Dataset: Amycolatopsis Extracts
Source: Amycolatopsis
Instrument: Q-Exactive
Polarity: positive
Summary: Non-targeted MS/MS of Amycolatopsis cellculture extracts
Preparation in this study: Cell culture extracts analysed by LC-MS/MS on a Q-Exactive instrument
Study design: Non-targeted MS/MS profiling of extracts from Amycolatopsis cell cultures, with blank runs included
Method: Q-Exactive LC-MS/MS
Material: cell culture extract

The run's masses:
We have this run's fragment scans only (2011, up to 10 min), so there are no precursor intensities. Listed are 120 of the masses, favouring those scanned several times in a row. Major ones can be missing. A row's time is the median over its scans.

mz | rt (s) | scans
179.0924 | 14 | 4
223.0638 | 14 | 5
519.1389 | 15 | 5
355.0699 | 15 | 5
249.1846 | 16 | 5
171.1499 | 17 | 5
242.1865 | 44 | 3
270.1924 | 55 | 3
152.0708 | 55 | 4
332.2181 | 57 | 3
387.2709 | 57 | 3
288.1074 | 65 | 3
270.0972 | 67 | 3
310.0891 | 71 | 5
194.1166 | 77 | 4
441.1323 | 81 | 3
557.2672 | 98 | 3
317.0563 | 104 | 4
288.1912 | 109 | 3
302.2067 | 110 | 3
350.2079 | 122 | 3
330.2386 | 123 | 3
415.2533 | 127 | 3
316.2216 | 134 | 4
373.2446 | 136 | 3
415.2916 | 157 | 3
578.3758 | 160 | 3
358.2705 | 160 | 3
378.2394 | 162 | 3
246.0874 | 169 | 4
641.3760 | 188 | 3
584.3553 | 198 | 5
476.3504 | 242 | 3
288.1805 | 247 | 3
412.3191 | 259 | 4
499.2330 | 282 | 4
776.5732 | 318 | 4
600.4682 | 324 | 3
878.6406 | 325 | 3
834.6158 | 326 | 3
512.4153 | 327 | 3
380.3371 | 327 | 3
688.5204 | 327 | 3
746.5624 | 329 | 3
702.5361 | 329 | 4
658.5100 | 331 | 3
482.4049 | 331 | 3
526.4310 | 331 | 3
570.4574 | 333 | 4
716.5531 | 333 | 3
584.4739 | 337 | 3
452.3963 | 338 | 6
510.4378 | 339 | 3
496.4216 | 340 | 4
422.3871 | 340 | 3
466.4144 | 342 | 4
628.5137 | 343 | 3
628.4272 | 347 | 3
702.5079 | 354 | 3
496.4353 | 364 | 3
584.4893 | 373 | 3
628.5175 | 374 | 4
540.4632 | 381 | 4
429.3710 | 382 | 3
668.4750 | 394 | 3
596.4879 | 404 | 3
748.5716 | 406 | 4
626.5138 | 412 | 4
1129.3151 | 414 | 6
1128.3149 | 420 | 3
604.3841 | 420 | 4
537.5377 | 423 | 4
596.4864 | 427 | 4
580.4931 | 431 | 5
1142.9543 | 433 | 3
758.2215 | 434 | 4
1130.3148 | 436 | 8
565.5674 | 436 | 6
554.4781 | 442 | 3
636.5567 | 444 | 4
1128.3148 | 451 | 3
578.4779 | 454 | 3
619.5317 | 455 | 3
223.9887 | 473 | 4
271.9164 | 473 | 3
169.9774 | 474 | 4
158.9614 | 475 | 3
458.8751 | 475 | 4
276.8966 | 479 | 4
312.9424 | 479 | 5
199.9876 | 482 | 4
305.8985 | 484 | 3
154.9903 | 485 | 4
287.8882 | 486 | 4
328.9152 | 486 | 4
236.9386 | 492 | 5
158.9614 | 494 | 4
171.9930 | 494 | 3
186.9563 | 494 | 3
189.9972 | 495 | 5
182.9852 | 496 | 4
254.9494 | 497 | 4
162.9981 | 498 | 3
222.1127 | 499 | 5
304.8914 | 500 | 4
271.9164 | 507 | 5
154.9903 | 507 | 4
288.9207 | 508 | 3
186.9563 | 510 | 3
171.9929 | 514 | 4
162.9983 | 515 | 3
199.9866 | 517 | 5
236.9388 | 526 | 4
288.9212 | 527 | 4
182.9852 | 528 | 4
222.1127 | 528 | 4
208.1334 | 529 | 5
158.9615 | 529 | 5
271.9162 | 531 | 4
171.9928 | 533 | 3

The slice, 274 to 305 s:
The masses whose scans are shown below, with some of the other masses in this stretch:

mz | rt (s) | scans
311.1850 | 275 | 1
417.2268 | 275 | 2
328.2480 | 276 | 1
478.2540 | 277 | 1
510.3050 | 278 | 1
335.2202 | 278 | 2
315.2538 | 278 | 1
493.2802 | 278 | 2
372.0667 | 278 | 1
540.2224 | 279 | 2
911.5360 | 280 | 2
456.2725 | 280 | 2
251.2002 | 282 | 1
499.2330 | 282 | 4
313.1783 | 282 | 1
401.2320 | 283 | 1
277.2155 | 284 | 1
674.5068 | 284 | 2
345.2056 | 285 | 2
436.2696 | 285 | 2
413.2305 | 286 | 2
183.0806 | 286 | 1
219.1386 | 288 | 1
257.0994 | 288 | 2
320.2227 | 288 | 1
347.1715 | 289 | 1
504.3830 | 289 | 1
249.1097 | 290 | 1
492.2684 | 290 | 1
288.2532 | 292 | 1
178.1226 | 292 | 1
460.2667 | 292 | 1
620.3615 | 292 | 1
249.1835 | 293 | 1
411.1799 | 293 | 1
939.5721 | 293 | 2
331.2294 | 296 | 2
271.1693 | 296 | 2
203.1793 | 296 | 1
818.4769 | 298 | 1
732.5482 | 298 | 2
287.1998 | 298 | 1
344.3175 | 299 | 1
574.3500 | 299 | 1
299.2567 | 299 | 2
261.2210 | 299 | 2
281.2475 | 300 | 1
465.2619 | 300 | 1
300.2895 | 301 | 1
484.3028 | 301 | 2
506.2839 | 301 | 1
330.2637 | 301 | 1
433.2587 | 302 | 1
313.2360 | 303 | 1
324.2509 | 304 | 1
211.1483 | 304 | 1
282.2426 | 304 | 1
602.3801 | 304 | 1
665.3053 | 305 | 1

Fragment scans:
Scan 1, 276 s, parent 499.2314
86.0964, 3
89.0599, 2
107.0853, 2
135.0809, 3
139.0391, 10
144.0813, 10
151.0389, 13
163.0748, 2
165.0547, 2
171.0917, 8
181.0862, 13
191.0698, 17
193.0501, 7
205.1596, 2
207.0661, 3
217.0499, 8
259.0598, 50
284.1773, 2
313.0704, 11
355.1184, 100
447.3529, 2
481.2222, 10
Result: By mass alone: 171.0917 C11H11N2+, 144.0813 C10H10N+, 139.0391 C7H7O3+. Formula: undetermined. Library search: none.

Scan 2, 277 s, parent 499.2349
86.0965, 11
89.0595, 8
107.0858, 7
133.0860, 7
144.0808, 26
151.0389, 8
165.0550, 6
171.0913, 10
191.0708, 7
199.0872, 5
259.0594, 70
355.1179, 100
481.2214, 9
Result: By mass alone: 171.0913 C11H11N2+, 144.0808 C10H10N+, 133.0860 C6H13O3+, 107.0858 C8H11+, 89.0595 C4H9O2+, 86.0965 C5H12N+. Formula candidates: C29H31N4O4+, score 0.13. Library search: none.

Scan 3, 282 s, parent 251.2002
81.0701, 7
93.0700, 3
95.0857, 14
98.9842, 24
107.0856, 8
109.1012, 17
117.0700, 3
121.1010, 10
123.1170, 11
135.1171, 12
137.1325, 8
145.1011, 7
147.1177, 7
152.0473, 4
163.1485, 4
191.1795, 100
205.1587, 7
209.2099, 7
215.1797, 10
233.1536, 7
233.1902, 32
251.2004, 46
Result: Tentatively Sclareolide, CC1(C)CCCC2(C)C1CCC1(C)OC(=O)CC12 or a related isomer (C16H26O2, [M+H]+). Likely class: Naphthofurans.
Chance of each structure for C16H26O2 [M+H]+:
  Sclareolide, CC1(C)CCCC2(C)C1CCC1(C)OC(=O)CC12 0.32
  CC1CCC2C(C)(C)CCCC23OC(=O)CC13C 0.07
  CC1CC2C(C)(C)CCCC2(C)C2CC(=O)OC12 0.06
  CC1CCC2C(C)(C)CCCC23CC(=O)OC13C 0.05
  CC1CCCC2(C)C1CCC(C)C21CCC(=O)O1 0.03
  none of these 0.47
Peak formulas, by exact mass:
  m/z 251.2004 precursor
  m/z 233.1902 C16H25O+ (H2O lost)
  m/z 215.1797 C16H23+ (2 H2O lost)
  m/z 205.1587 C14H21O+ (C2H6O lost)
  m/z 191.1795 C14H23+ (C2H4O2 lost)
  m/z 163.1485 C12H19+ (C4H8O2 lost)
  m/z 147.1177 C11H15+ (C5H12O2 lost)
  m/z 137.1325 C10H17+ (C6H10O2 lost)
  m/z 135.1171 C10H15+ (C6H12O2 lost)
  m/z 123.1170 C9H15+ (C7H12O2 lost)
  m/z 121.1010 C9H13+ (C7H14O2 lost)
  m/z 109.1012 C8H13+ (C8H14O2 lost)
  m/z 107.0856 C8H11+ (C8H16O2 lost)
  m/z 95.0857 C7H11+ (C9H16O2 lost)
  m/z 81.0701 C6H9+ (C10H18O2 lost)

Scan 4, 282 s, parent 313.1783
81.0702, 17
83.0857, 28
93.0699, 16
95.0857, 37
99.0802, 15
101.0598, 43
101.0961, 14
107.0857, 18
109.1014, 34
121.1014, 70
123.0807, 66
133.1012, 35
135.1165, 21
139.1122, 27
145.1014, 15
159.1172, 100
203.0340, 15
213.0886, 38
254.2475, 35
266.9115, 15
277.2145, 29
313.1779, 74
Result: By mass alone: 159.1172 C12H15+, 145.1014 C11H13+, 139.1122 C9H15O+, 135.1165 C10H15+, 133.1012 C10H13+, 123.0807 C8H11O+, 121.1014 C9H13+, 109.1014 C8H13+, 107.0857 C8H11+, 101.0961 C6H13O+, 101.0598 C5H9O2+, 95.0857 C7H11+, 93.0699 C7H9+, 83.0857 C6H11+, 81.0702 C6H9+. Formula: undetermined. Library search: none.

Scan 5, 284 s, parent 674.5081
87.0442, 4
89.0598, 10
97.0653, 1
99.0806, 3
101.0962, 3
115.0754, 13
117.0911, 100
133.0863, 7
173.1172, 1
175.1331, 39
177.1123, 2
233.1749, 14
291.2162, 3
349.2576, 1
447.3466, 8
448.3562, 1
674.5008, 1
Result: Likely PPG (11), CC(O)COC(C)COC(C)COC(C)COC(C)COC(C)COC(C)COC(C)COC(C)COC(C)COC(C)CO (C33H68O12, [M+NH4]+). Likely class: Organooxygen compounds.
Chance of each structure for C33H68O12 [M+NH4]+:
  PPG (11), CC(O)COC(C)COC(C)COC(C)COC(C)COC(C)COC(C)COC(C)COC(C)COC(C)COC(C)CO 0.71
  none of these 0.29
Peak formulas, by exact mass:
  m/z 674.5008 precursor
  m/z 233.1749 C12H25O4+
  m/z 175.1331 C9H19O3+
  m/z 133.0863 C6H13O3+
  m/z 117.0911 C6H13O2+
  m/z 115.0754 C6H11O2+
  m/z 89.0598 C4H9O2+

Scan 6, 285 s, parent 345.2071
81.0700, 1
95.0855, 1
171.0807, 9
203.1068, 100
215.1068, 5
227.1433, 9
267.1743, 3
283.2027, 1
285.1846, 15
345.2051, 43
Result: C21H29O4+; most likely C21H28O4 as [M+H]+. No structure assigned. Likely class: Prenol lipids.
Chance of each structure for C21H28O4 [M+H]+:
  Methyl 15-hydroxy-7-oxodehydroabietate, COC(=O)C1(C)CCCC2(C)c3ccc(C(C)(C)O)cc3C(=O)CC12 0.38
  COC(=O)C1(C)CCCC2(C)c3cc(OC)c(C(C)=O)cc3CCC12 0.27
  COC(=O)C1(C)CCCC2(C)c3cc(O)c(C(C)C)cc3C(=O)CC12 0.05
  none of these 0.30
Peak formulas, by exact mass:
  m/z 345.2051 precursor
  m/z 285.1846 C19H25O2+ (C2H4O2 lost)
  m/z 227.1433 C16H19O+ (C5H10O3 lost)
  m/z 215.1068 C14H15O2+ (C7H14O2 lost)
  m/z 203.1068 C13H15O2+ (C8H14O2 lost)
  m/z 171.0807 C12H11O+ (C9H18O3 lost)

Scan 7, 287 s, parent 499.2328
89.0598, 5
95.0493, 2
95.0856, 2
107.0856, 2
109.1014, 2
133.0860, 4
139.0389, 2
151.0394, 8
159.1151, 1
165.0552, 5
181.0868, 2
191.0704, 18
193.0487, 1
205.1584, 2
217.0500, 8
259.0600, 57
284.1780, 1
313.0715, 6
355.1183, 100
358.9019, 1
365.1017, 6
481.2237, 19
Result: Level 4: C28H35O8+.
Peak formulas, by exact mass:
  m/z 481.2237 C28H33O7+ (H2O lost)
  m/z 355.1183 C20H19O6+ (C8H16O2 lost)
  m/z 313.0715 C17H13O6+ (C11H22O2 lost)
  m/z 259.0600 C14H11O5+
  m/z 217.0500 C12H9O4+
  m/z 191.0704 C11H11O3+
  m/z 165.0552 C9H9O3+
  m/z 151.0394 C8H7O3+

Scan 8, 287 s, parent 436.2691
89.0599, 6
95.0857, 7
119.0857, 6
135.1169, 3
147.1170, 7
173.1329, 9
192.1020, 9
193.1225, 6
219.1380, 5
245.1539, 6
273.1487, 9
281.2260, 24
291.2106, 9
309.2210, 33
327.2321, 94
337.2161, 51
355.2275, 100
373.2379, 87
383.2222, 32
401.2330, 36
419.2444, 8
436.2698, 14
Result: Tentatively CC(C)C1=CC23CCC4C(C)(C(=O)O)CCCC4(C)C2CC1C(C(=O)O)C3C(=O)O or a related isomer (C24H34O6, [M+NH4]+).
Chance of each structure for C24H34O6 [M+NH4]+:
  CC(C)C1=CC23CCC4C(C)(C(=O)O)CCCC4(C)C2CC1C(C(=O)O)C3C(=O)O 0.36
  CC(C)C1=CC23CCC4C(C)(C(=O)O)CCCC4(C)C2CC1C(OC=O)C3C(=O)O 0.06
  CC(C)C12C=C3C(CC4C(C)(C(=O)O)CCCC4(C)C3CC1)C(C(=O)O)C2C(=O)O 0.04
  none of these 0.54
Peak formulas, by exact mass:
  m/z 436.2698 precursor
  m/z 419.2444 C24H35O6+ (NH3 lost)
  m/z 401.2330 C24H33O5+ (H2O + NH3 lost)
  m/z 383.2222 C24H31O4+ (2 H2O + NH3 lost)
  m/z 373.2379 C23H33O4+ (CH5NO2 lost)
  m/z 355.2275 C23H31O3+
  m/z 337.2161 C23H29O2+
  m/z 327.2321 C22H31O2+ (C2H7NO4 lost)
  m/z 309.2210 C22H29O+
  m/z 291.2106 C22H27+
  m/z 281.2260 C21H29+ (C3H9NO6 lost)
  m/z 273.1487 C17H21O3+ (C7H17NO3 lost)
  m/z 245.1539 C16H21O2+ (C8H17NO4 lost)
  m/z 219.1380 C14H19O2+
  m/z 193.1225 C12H17O2+
  m/z 192.1020 C11H14NO2+
  m/z 173.1329 C13H17+
  m/z 147.1170 C11H15+
  m/z 119.0857 C9H11+
  m/z 95.0857 C7H11+

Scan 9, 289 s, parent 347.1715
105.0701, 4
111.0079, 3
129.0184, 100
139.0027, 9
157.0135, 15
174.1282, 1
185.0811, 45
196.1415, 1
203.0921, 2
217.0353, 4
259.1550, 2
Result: By mass alone: 157.0135 C6H5O5+. Formula candidates: C16H27O8+, score 0.29. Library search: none.

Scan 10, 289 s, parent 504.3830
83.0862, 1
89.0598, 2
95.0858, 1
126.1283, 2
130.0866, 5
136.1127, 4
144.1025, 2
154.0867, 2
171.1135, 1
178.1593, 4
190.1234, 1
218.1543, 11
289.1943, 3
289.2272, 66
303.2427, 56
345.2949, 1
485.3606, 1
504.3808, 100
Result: By mass alone: 136.1127 C9H14N+, 130.0866 C6H12NO2+. Formula: undetermined. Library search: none.

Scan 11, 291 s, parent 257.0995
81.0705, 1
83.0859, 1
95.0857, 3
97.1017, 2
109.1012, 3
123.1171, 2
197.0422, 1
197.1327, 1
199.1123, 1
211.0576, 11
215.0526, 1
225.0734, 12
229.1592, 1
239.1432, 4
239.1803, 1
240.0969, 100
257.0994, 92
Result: C16H17OS+; most likely C16H16OS as [M+H]+. No structure assigned.
Chance of each structure for C16H16OS [M+H]+:
  3-ethyl-8-methyl-6H-benzo[c]thiochromene 5-oxide, CCc1ccc2c(c1)S(=O)Cc1cc(C)ccc1-2 0.04
  2,9,9-trimethylthioxanthene 10-oxide, Cc1ccc2c(c1)C(C)(C)c1ccccc1S2=O 0.03
  CCc1ccc2c(c1)S(=O)c1cc(CC)ccc1-2 (in silico) 0.03
  none of these 0.90
Peak formulas, by exact mass:
  m/z 257.0994 precursor
  m/z 240.0969 C16H16S+•
  m/z 225.0734 C15H13S+ (CH4O lost)
  m/z 211.0576 C14H11S+ (C2H6O lost)

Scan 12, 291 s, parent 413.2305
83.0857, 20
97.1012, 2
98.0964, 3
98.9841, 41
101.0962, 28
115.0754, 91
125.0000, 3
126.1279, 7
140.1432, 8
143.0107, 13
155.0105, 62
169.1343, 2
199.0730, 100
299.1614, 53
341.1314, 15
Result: C18H38O8P+; most likely C18H37O8P as [M+H]+. No structure assigned. Likely class: Organic phosphoric acids and derivatives.
Peak formulas, by exact mass:
  m/z 299.1614 C12H28O6P+ (C6H10O2 lost)
  m/z 199.0730 C6H16O5P+
  m/z 155.0105 C3H8O5P+
  m/z 143.0107 C2H8O5P+
  m/z 115.0754 C6H11O2+
  m/z 101.0962 C6H13O+
  m/z 98.9841 H4O4P+
  m/z 83.0857 C6H11+

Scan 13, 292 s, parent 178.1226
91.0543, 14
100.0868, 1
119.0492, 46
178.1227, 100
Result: Composition C11H16NO+; not identified further.
Peak formulas, by exact mass:
  m/z 178.1227 precursor
  m/z 119.0492 C8H7O+ (C3H9N lost)
  m/z 91.0543 C7H7+ (C4H9NO lost)

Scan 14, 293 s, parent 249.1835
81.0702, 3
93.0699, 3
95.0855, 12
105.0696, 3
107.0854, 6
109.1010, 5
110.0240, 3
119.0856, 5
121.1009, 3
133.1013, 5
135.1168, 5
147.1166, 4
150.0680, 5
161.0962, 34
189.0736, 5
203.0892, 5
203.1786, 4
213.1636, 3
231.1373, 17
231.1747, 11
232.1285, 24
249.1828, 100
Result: Mass differences fit CH2O2 to 203.1786. By mass alone: 147.1166 C11H15+, 135.1168 C10H15+, 133.1013 C10H13+, 121.1009 C9H13+, 119.0856 C9H11+, 109.1010 C8H13+, 107.0854 C8H11+, 105.0696 C8H9+, 95.0855 C7H11+, 93.0699 C7H9+, 81.0702 C6H9+. Formula: undetermined. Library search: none.

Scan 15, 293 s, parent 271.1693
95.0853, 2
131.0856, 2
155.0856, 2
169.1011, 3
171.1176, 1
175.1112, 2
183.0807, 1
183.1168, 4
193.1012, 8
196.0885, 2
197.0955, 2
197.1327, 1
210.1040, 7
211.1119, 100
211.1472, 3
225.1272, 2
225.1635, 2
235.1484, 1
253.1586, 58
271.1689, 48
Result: Composition C18H23O2+; not identified further.
Peak formulas, by exact mass:
  m/z 271.1689 precursor
  m/z 253.1586 C18H21O+ (H2O lost)
  m/z 211.1119 C15H15O+ (C3H8O lost)
  m/z 193.1012 C15H13+
  m/z 183.1168 C14H15+ (C4H8O2 lost)

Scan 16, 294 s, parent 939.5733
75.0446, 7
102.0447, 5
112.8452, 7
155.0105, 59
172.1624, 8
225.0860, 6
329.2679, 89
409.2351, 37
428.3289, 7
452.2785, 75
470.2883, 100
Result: Composition C42H89N2O16P2+; not identified further. Likely class: Glycerophospholipids.
Peak formulas, by exact mass:
  m/z 428.3289 C24H47NO3P+
  m/z 329.2679 C19H37O4+
  m/z 225.0860 C10H13N2O4+
  m/z 155.0105 C3H8O5P+
  m/z 75.0446 C3H7O2+

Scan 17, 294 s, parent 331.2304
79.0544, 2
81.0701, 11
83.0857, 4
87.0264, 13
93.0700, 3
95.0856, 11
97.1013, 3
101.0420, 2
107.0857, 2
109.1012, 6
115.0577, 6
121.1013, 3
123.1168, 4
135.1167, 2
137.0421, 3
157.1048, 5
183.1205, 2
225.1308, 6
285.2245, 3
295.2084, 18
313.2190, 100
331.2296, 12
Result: C18H35O3S+; most likely C18H34O3S as [M+H]+. No structure assigned.
Chance of each structure for C18H34O3S [M+H]+:
  O=C(O)CCCCCCCC1CCC(CCCCCCO)S1 (in silico) 0.07
  8-[3-[(2R)-2-hydroxyoctyl]thiiran-2-yl]octanoic acid, CCCCCCC(O)CC1SC1CCCCCCCC(=O)O 0.04
  none of these 0.89
Peak formulas, by exact mass:
  m/z 331.2296 precursor
  m/z 313.2190 C18H33O2S+ (H2O lost)
  m/z 295.2084 C18H31OS+ (2 H2O lost)
  m/z 157.1048 C9H17S+ (C9H18O3 lost)
  m/z 115.0577 C6H11S+
  m/z 109.1012 C8H13+
  m/z 95.0856 C7H11+
  m/z 87.0264 C4H7S+
  m/z 81.0701 C6H9+

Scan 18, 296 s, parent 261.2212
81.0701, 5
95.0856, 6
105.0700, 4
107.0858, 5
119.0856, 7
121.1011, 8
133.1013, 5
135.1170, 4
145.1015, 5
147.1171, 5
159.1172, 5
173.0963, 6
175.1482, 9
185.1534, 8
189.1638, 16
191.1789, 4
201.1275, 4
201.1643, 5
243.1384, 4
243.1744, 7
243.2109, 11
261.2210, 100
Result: Composition C18H29O+; not identified further.
Peak formulas, by exact mass:
  m/z 261.2210 precursor
  m/z 243.2109 C18H27+ (H2O lost)
  m/z 201.1643 C15H21+ (C3H8O lost)
  m/z 191.1789 C14H23+ (C4H6O lost)
  m/z 189.1638 C14H21+ (C4H8O lost)
  m/z 175.1482 C13H19+ (C5H10O lost)
  m/z 159.1172 C12H15+ (C6H14O lost)
  m/z 147.1171 C11H15+ (C7H14O lost)
  m/z 145.1015 C11H13+ (C7H16O lost)
  m/z 135.1170 C10H15+ (C8H14O lost)
  m/z 133.1013 C10H13+ (C8H16O lost)
  m/z 121.1011 C9H13+ (C9H16O lost)
  m/z 119.0856 C9H11+ (C9H18O lost)
  m/z 107.0858 C8H11+ (C10H18O lost)
  m/z 105.0700 C8H9+ (C10H20O lost)
  m/z 95.0856 C7H11+ (C11H18O lost)
  m/z 81.0701 C6H9+ (C12H20O lost)

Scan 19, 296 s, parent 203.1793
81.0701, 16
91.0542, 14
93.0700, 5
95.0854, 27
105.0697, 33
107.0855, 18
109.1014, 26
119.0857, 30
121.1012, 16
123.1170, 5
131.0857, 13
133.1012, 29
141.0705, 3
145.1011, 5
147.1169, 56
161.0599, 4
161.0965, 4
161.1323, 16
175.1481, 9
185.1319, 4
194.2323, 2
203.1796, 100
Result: Composition C15H23+; not identified further.
Peak formulas, by exact mass:
  m/z 203.1796 precursor
  m/z 175.1481 C13H19+ (C2H4 lost)
  m/z 161.1323 C12H17+ (C3H6 lost)
  m/z 147.1169 C11H15+ (C4H8 lost)
  m/z 145.1011 C11H13+ (C4H10 lost)
  m/z 133.1012 C10H13+ (C5H10 lost)
  m/z 131.0857 C10H11+ (C5H12 lost)
  m/z 123.1170 C9H15+ (C6H8 lost)
  m/z 121.1012 C9H13+ (C6H10 lost)
  m/z 119.0857 C9H11+ (C6H12 lost)
  m/z 109.1014 C8H13+ (C7H10 lost)
  m/z 107.0855 C8H11+ (C7H12 lost)
  m/z 105.0697 C8H9+ (C7H14 lost)
  m/z 95.0854 C7H11+ (C8H12 lost)
  m/z 93.0700 C7H9+ (C8H14 lost)
  m/z 91.0542 C7H7+ (C8H16 lost)
  m/z 81.0701 C6H9+ (C9H14 lost)

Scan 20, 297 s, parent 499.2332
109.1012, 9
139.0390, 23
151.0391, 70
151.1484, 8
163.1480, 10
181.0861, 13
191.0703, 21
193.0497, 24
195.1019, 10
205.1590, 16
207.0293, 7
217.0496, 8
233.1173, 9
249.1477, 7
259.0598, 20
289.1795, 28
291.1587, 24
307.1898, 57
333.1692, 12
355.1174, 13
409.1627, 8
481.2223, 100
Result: Best ion formula, uncertain: C28H35O8+.
Peak formulas, by exact mass:
  m/z 481.2223 C28H33O7+ (H2O lost)
  m/z 409.1627 C24H25O6+ (C4H10O2 lost)
  m/z 355.1174 C20H19O6+ (C8H16O2 lost)
  m/z 333.1692 C19H25O5+ (C9H10O3 lost)
  m/z 307.1898 C18H27O4+ (C10H8O4 lost)
  m/z 291.1587 C17H23O4+
  m/z 289.1795 C18H25O3+
  m/z 259.0598 C14H11O5+
  m/z 249.1477 C15H21O3+
  m/z 233.1173 C14H17O3+
  m/z 217.0496 C12H9O4+
  m/z 207.0293 C10H7O5+
  m/z 205.1590 C14H21O+
  m/z 195.1019 C11H15O3+
  m/z 193.0497 C10H9O4+
  m/z 191.0703 C11H11O3+
  m/z 181.0861 C10H13O3+
  m/z 163.1480 C12H19+
  m/z 151.1484 C11H19+
  m/z 151.0391 C8H7O3+
  m/z 139.0390 C7H7O3+
  m/z 109.1012 C8H13+

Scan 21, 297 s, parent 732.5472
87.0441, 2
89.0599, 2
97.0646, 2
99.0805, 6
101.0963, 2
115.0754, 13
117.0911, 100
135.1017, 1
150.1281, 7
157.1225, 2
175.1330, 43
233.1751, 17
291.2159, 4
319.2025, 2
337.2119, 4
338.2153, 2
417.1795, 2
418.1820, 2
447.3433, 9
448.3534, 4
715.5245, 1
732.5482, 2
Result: Likely PPG (12), CC(O)COC(C)COC(C)COC(C)COC(C)COC(C)COC(C)COC(C)COC(C)COC(C)COC(C)COC(C)CO (C36H74O13, [M+NH4]+). Likely class: Organooxygen compounds.
Chance of each structure for C36H74O13 [M+NH4]+:
  PPG (12), CC(O)COC(C)COC(C)COC(C)COC(C)COC(C)COC(C)COC(C)COC(C)COC(C)COC(C)COC(C)CO 0.88
  none of these 0.12
Peak formulas, by exact mass:
  m/z 732.5482 precursor
  m/z 291.2159 C15H31O5+
  m/z 233.1751 C12H25O4+
  m/z 175.1330 C9H19O3+
  m/z 150.1281 C10H16N+
  m/z 117.0911 C6H13O2+
  m/z 115.0754 C6H11O2+
  m/z 99.0805 C6H11O+

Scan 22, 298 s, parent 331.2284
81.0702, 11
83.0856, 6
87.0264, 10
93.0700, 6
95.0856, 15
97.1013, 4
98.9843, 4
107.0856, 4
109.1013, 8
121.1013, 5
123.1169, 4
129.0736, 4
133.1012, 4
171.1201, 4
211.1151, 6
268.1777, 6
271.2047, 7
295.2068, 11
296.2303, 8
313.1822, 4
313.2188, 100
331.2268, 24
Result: C18H35O3S+; most likely C18H34O3S as [M+H]+. No structure assigned.
Chance of each structure for C18H34O3S [M+H]+:
  O=C(O)CCCCCCCC1CCC(CCCCCCO)S1 (in silico) 0.07
  8-[3-[(2R)-2-hydroxyoctyl]thiiran-2-yl]octanoic acid, CCCCCCC(O)CC1SC1CCCCCCCC(=O)O 0.04
  none of these 0.89
Peak formulas, by exact mass:
  m/z 331.2268 precursor
  m/z 313.2188 C18H33O2S+ (H2O lost)
  m/z 171.1201 C10H19S+ (C8H16O3 lost)
  m/z 123.1169 C9H15+
  m/z 121.1013 C9H13+
  m/z 109.1013 C8H13+
  m/z 107.0856 C8H11+
  m/z 97.1013 C7H13+
  m/z 95.0856 C7H11+
  m/z 93.0700 C7H9+
  m/z 87.0264 C4H7S+
  m/z 83.0856 C6H11+
  m/z 81.0702 C6H9+

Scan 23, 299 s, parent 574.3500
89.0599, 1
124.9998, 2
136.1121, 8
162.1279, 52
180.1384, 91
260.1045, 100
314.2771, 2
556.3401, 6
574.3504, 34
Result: Formula candidates: C29H53NO8P+, score 0.87. Top candidate: [M+H]+ of C29H52NO8P. If C29H53NO8P+: fragments: 556.3401 C29H51NO7P+, 260.1045 C11H19NO4P+, 180.1384 C11H18NO+, 162.1279 C11H16N+, 136.1121 C9H14N+. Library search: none.

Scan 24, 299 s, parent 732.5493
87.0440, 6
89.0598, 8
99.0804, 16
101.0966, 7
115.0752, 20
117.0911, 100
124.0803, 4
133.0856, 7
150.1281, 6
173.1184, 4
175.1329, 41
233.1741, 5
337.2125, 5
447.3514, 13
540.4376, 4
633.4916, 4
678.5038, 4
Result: [M+NH4]+ of C36H74O13; best candidate, uncertain: PPG (12), CC(O)COC(C)COC(C)COC(C)COC(C)COC(C)COC(C)COC(C)COC(C)COC(C)COC(C)COC(C)CO. Likely class: Organooxygen compounds.
Chance of each structure for C36H74O13 [M+NH4]+:
  PPG (12), CC(O)COC(C)COC(C)COC(C)COC(C)COC(C)COC(C)COC(C)COC(C)COC(C)COC(C)COC(C)CO 0.67
  OCCCOCCCOCCCOCCCOCCCOCCCOCCCOCCCOCCCOCCCOCCCOCCCO 0.05
  none of these 0.28
Peak formulas, by exact mass:
  m/z 633.4916 C35H69O9+
  m/z 233.1741 C12H25O4+
  m/z 175.1329 C9H19O3+
  m/z 150.1281 C10H16N+
  m/z 133.0856 C6H13O3+
  m/z 117.0911 C6H13O2+
  m/z 115.0752 C6H11O2+
  m/z 101.0966 C6H13O+
  m/z 99.0804 C6H11O+
  m/z 89.0598 C4H9O2+
  m/z 87.0440 C4H7O2+

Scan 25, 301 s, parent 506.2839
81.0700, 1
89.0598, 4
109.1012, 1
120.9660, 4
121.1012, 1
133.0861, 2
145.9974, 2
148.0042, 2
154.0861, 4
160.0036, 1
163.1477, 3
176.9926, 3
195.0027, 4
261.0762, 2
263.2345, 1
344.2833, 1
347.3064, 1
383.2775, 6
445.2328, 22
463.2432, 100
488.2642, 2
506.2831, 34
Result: Tentatively the lipid LPE 17:0;O (C22H46NO8P, [M+Na]+).
Peak formulas, by exact mass:
  m/z 506.2831 precursor
  m/z 463.2432 C20H41NaO8P+ (C2H5N lost)
  m/z 445.2328 C20H39NaO7P+ (C2H7NO lost)
  m/z 383.2775 C20H40NaO5+ (C2H6NO3P lost)
  m/z 195.0027 C3H9NaO6P+

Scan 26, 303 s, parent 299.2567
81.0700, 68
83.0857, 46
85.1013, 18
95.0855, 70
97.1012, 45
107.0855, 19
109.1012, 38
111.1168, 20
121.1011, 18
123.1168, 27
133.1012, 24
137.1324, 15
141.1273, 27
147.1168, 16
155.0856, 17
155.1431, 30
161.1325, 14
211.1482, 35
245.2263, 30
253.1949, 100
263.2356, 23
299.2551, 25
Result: C18H35O3+; most likely C18H34O3 as [M+H]+. No structure assigned.
Chance of each structure for C18H34O3 [M+H]+:
  FA 18:1+1O, CCCCCCCCC1OC1CCCCCCCC(=O)O 0.09
  9-Oxooctadecanoic acid, CCCCCCCCCC(=O)CCCCCCCC(=O)O 0.04
  none of these 0.87
Peak formulas, by exact mass:
  m/z 299.2551 precursor
  m/z 245.2263 C18H29+ (3 H2O lost)
  m/z 161.1325 C12H17+
  m/z 155.1431 C10H19O+ (C8H16O2 lost)
  m/z 147.1168 C11H15+
  m/z 141.1273 C9H17O+ (C9H18O2 lost)
  m/z 137.1324 C10H17+ (C8H18O3 lost)
  m/z 133.1012 C10H13+
  m/z 123.1168 C9H15+ (C9H20O3 lost)
  m/z 121.1011 C9H13+
  m/z 111.1168 C8H15+ (C10H20O3 lost)
  m/z 109.1012 C8H13+ (C10H22O3 lost)
  m/z 107.0855 C8H11+
  m/z 97.1012 C7H13+
  m/z 95.0855 C7H11+
  m/z 85.1013 C6H13+
  m/z 83.0857 C6H11+
  m/z 81.0700 C6H9+

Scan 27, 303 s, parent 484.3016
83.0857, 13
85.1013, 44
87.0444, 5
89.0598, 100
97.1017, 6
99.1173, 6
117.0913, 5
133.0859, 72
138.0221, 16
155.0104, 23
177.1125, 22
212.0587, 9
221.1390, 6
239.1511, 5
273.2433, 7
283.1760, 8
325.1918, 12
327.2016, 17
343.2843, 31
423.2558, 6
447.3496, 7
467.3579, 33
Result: Elutes with scan 25, and the two masses fit one molecule, C22H46NO8P, as [M+Na]+ there and [M+H]+ here. The ion is then C22H47NO8P+.
Peak formulas, by exact mass:
  m/z 343.2843 C20H39O4+ (C2H8NO4P lost)
  m/z 273.2433 C16H33O3+
  m/z 221.1390 C10H21O5+
  m/z 177.1125 C8H17O4+
  m/z 155.0104 C3H8O5P+
  m/z 133.0859 C6H13O3+
  m/z 117.0913 C6H13O2+
  m/z 99.1173 C7H15+
  m/z 97.1017 C7H13+
  m/z 89.0598 C4H9O2+
  m/z 87.0444 C4H7O2+
  m/z 85.1013 C6H13+
  m/z 83.0857 C6H11+

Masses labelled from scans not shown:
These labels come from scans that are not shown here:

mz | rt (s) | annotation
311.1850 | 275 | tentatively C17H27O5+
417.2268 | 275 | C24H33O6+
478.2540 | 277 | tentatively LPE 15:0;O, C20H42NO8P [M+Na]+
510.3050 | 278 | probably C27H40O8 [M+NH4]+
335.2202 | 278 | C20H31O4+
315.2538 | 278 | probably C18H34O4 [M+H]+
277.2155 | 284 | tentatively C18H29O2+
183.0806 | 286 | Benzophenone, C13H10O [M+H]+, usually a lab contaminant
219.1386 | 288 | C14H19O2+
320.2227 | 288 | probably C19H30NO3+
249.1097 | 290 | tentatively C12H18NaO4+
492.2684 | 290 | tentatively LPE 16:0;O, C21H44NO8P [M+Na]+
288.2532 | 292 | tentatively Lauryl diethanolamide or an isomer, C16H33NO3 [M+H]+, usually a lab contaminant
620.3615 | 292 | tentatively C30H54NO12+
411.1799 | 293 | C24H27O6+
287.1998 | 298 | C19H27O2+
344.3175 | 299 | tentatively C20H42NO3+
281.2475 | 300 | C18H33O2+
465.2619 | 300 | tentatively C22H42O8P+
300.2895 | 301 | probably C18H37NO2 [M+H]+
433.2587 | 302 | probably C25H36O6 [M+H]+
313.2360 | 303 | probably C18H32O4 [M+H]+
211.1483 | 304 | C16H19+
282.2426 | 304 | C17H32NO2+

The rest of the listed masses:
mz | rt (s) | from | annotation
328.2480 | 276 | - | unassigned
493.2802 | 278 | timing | probably [M+H]+ of the molecule that gives 510.3050 (C27H40O8)
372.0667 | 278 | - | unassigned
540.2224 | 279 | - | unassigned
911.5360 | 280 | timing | probably [2M+H]+ of the molecule that gives 478.2540 (tentatively LPE 15:0;O)
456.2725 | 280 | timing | probably [M+H]+ of the molecule that gives 478.2540 (tentatively LPE 15:0;O)
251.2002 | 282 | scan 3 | tentatively Sclareolide or an isomer, C16H26O2 [M+H]+
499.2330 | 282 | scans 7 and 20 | C28H35O8+
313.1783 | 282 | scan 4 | unassigned
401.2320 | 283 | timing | probably [M+H-H2O]+ of the molecule that gives 436.2696 (C24H34O6)
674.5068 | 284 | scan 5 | likely PPG (11), C33H68O12 [M+NH4]+, usually a lab contaminant
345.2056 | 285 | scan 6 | probably C21H28O4 [M+H]+
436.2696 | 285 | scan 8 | tentatively CC(C)C1=CC23CCC4C(C)(C(=O)O)CCCC4(C)C2CC1C(C(=O)O)C3C(=O)O or an isomer, C24H34O6 [M+NH4]+
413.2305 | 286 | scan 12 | probably C18H37O8P [M+H]+
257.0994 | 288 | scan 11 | probably C16H16OS [M+H]+
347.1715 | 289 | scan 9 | unassigned
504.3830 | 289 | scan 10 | unassigned
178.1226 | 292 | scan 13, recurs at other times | C11H16NO+ (perhaps background, or a peak's tail)
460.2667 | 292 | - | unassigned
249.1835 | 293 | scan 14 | unassigned
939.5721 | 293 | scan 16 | C42H89N2O16P2+
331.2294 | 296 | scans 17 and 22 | probably C18H34O3S [M+H]+
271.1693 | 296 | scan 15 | C18H23O2+
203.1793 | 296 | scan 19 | C15H23+
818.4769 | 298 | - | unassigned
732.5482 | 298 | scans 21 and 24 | likely PPG (12), C36H74O13 [M+NH4]+, usually a lab contaminant
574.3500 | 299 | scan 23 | unassigned
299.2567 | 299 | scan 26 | probably C18H34O3 [M+H]+
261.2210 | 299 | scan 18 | C18H29O+
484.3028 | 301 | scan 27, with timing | probably [M+H]+ of the molecule that gives 506.2839 (tentatively LPE 17:0;O)
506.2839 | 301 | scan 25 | tentatively LPE 17:0;O, C22H46NO8P [M+Na]+
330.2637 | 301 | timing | probably [M+NH4]+ of the molecule that gives 313.2360 (C18H32O4)
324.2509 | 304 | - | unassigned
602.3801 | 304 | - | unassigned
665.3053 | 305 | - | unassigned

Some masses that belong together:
- At 277 s, 3 masses probably come from one molecule, tentatively LPE 15:0;O (C20H42NO8P): 478.2540 [M+Na]+, 456.2725 [M+H]+ and 911.5360 [2M+H]+.
- At 278 s, 2 masses probably come from one molecule, C27H40O8: 510.3050 [M+NH4]+ and 493.2802 [M+H]+.
- At 285 s, 2 masses probably come from one molecule, tentatively CC(C)C1=CC23CCC4C(C)(C(=O)O)CCCC4(C)C2CC1C(C(=O)O)C3C(=O)O or an isomer (C24H34O6): 436.2696 [M+NH4]+ and 401.2320 [M+H-H2O]+.
- At 301 s, 2 masses probably come from one molecule, tentatively LPE 17:0;O (C22H46NO8P): 506.2839 [M+Na]+ and 484.3028 [M+H]+.
- At 303 s, 2 masses probably come from one molecule, C18H32O4: 313.2360 [M+H]+ and 330.2637 [M+NH4]+.